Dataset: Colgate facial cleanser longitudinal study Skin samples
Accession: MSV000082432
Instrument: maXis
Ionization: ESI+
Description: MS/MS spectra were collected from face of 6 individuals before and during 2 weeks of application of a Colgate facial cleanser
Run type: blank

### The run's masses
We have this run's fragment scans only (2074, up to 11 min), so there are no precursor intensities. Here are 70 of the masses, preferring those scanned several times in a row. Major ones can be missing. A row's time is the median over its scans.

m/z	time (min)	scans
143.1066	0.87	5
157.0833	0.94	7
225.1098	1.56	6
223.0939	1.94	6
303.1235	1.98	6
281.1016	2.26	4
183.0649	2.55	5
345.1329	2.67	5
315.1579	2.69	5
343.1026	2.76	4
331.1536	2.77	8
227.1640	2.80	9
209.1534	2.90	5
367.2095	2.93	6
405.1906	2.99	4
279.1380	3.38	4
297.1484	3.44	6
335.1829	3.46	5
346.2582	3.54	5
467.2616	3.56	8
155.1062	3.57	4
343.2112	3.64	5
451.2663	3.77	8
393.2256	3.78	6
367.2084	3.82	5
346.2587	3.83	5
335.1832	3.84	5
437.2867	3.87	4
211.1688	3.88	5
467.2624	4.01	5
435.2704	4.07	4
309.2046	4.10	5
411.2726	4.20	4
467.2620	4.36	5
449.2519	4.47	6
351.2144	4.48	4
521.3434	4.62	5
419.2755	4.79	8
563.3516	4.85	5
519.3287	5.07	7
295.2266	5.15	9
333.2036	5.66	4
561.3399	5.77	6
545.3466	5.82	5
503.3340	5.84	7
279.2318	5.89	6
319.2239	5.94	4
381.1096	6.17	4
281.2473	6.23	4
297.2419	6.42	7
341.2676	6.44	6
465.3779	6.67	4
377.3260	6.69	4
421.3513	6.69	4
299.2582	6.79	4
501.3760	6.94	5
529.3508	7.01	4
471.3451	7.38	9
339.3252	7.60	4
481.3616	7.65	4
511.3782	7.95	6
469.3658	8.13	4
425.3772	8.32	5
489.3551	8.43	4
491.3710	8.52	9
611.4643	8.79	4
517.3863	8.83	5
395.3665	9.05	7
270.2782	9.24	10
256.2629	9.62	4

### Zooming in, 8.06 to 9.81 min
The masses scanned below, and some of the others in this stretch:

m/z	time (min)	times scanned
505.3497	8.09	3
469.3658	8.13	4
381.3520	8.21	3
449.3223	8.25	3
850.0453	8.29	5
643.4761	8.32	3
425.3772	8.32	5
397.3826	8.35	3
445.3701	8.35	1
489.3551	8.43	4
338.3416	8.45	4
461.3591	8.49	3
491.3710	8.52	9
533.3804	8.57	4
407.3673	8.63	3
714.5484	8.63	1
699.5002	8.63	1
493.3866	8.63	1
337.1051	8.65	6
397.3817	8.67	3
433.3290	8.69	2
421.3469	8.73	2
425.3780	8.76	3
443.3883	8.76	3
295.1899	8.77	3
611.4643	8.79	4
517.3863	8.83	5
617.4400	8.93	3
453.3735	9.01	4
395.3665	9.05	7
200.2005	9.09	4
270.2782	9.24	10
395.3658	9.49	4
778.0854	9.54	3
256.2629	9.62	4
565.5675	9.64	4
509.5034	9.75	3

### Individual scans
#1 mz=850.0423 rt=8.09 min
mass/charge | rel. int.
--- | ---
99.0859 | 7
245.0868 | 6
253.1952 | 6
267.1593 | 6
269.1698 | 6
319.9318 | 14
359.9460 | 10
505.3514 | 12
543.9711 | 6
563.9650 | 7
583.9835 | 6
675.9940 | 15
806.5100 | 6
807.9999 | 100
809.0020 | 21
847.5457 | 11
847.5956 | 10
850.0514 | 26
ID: Neutral losses: C3H6 to 807.9999. No confident formula. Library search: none.

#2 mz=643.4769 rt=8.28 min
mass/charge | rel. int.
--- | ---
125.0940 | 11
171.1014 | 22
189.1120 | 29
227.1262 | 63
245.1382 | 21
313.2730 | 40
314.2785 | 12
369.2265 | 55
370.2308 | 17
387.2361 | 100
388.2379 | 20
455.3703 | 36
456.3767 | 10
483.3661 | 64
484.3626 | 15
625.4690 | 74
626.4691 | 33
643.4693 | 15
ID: Tentative composition C36H67O9+.
Peak assignments:
625.4690: C36H65O8+ (H2O lost)
483.3661: C28H51O6+ (C8H16O3 lost)
455.3703: C27H51O5+ (C9H16O4 lost)
387.2361: C20H35O7+
369.2265: C20H33O6+
313.2730: C19H37O3+
245.1382: C12H21O5+
227.1262: C12H19O4+
189.1120: C9H17O4+
171.1014: C9H15O3+

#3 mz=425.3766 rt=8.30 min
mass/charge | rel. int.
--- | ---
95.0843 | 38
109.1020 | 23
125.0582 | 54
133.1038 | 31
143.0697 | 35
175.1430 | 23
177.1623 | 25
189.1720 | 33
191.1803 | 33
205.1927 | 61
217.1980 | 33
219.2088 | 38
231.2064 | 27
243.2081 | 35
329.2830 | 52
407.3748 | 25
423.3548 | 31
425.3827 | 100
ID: Fragments with one fitting formula: 109.1020 C8H13+. No confident formula. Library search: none.

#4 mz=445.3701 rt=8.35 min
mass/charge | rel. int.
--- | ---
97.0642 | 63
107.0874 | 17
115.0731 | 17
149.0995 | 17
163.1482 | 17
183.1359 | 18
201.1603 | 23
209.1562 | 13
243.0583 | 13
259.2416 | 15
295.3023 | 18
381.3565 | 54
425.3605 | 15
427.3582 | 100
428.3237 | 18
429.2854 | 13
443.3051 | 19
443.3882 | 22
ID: Neutral losses: H2O to 427.3582, CH2O2 + H2O to 381.3565. Fragments with one fitting formula: 163.1482 C12H19+. Tentative formulas, best first: C26H53O3S+ 0.32. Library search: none.

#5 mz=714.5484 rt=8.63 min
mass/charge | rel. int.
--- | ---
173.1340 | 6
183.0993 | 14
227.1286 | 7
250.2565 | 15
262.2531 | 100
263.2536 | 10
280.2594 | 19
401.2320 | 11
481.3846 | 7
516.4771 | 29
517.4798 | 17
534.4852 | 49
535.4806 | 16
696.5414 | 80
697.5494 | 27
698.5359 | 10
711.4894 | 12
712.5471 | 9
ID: Tentatively the lipid HexCer 34:2;O3 (C40H75NO9, [M+H]+). (p = 0.56).
Peak assignments:
696.5414: C40H74NO8+ (H2O lost)
534.4852: C34H64NO3+ (C6H12O6 lost)
516.4771: C34H62NO2+ (C6H14O7 lost)
481.3846: C29H53O5+
262.2531: C18H32N+
227.1286: C12H19O4+

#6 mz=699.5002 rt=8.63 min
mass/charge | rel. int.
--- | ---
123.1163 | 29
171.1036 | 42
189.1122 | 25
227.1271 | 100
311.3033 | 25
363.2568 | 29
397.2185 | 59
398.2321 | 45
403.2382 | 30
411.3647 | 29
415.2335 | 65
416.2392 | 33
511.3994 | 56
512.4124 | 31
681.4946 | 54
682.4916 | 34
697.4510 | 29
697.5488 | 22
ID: Fragments with one fitting formula: 123.1163 C9H15+. No confident formula. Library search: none.

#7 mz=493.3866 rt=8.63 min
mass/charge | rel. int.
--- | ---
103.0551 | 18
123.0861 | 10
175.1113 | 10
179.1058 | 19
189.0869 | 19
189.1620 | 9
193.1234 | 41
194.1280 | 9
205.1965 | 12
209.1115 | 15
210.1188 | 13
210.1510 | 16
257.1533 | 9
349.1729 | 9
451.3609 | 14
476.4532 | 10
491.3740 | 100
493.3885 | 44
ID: Tentative composition C30H53O5+. A better scan would help confirm this.

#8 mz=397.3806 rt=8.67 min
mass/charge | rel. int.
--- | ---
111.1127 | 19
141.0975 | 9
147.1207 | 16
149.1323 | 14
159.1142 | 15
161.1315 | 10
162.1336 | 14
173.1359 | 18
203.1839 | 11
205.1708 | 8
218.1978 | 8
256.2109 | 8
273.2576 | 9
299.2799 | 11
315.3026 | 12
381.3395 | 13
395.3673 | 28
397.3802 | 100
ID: Tentative composition C29H49+. A better scan would help confirm this.

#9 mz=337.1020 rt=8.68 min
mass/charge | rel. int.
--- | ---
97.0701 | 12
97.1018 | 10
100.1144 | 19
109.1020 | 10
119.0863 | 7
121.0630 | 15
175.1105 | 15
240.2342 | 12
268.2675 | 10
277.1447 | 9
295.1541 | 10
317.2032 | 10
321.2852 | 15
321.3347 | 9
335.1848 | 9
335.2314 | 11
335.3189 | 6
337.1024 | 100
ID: Tentative composition C18H18NaO5+. A better scan would help confirm this.

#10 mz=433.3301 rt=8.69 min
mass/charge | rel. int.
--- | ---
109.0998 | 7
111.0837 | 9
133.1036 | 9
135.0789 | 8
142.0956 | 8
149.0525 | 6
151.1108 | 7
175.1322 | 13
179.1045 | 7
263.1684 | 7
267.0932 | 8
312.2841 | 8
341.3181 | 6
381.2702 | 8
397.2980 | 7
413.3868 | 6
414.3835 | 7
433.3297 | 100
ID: Tentative composition C27H45O4+.

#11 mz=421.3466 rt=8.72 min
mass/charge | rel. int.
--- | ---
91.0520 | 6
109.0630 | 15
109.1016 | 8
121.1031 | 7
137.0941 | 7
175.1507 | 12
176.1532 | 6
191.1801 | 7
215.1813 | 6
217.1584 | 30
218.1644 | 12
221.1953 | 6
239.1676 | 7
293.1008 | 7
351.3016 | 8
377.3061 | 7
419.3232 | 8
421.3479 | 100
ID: Tentative composition C30H45O+.

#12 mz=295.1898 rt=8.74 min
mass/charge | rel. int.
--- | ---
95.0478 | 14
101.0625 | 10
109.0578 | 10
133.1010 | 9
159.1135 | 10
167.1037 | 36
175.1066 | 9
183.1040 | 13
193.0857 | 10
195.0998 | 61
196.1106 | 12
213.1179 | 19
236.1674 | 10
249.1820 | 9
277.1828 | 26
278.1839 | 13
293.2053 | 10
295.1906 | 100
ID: Tentative composition C17H27O4+.

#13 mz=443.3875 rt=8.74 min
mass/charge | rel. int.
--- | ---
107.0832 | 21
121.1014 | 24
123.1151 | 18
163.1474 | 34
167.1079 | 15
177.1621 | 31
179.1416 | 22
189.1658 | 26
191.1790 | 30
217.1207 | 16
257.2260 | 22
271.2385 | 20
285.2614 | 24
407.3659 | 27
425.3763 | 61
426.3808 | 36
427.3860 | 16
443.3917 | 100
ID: C30H51O2+; most likely C30H50O2 as [M+H]+. No structure assigned.

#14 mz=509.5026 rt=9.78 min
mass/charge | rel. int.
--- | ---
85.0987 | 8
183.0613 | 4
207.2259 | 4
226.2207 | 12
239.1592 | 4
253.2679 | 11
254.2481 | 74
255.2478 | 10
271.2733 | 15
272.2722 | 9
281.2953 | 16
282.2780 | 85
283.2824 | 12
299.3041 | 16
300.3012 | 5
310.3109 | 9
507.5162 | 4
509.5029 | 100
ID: C32H65N2O2+; most likely C32H64N2O2 as [M+H]+. No structure assigned. (p = 0.93).
Structure candidates for C32H64N2O2 [M+H]+, most likely first:
N-[2-(tetradecanoylamino)ethyl]hexadecanamide, CCCCCCCCCCCCCCCC(=O)NCCNC(=O)CCCCCCCCCCCCC: 0.50
other: 0.50
Peak assignments:
509.5029: precursor
310.3109: C20H40NO+ (C12H25NO lost)
299.3041: C18H39N2O+
282.2780: C18H36NO+
281.2953: C18H37N2+
271.2733: C16H35N2O+
254.2481: C16H32NO+

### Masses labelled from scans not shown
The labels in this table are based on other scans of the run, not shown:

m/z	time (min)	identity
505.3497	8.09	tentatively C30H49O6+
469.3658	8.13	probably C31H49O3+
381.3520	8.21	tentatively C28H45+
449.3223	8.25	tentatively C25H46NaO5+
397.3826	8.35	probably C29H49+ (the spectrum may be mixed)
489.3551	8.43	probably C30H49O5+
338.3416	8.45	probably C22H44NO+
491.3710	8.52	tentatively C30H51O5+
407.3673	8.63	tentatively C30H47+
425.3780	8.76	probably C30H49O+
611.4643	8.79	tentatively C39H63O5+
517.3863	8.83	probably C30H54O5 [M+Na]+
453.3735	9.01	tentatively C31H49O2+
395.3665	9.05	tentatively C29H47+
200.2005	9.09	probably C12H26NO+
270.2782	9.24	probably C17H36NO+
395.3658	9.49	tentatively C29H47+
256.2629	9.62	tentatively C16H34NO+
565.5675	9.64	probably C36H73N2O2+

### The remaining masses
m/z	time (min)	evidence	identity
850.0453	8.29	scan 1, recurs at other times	unassigned (perhaps background, or a peak's tail)
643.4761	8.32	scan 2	tentatively C36H67O9+
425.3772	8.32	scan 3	unassigned
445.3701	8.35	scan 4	unassigned
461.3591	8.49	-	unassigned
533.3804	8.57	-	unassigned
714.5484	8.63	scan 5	tentatively HexCer 34:2;O3, C40H75NO9 [M+H]+
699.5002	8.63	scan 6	unassigned
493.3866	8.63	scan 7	tentatively C30H53O5+
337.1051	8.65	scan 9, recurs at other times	tentatively C18H18NaO5+ (perhaps background, or a peak's tail)
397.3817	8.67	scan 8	tentatively C29H49+
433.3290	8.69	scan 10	tentatively C27H45O4+
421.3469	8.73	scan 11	tentatively C30H45O+
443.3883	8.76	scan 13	probably C30H50O2 [M+H]+
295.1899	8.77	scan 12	tentatively C17H27O4+
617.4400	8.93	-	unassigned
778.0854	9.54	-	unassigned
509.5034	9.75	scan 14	probably C32H64N2O2 [M+H]+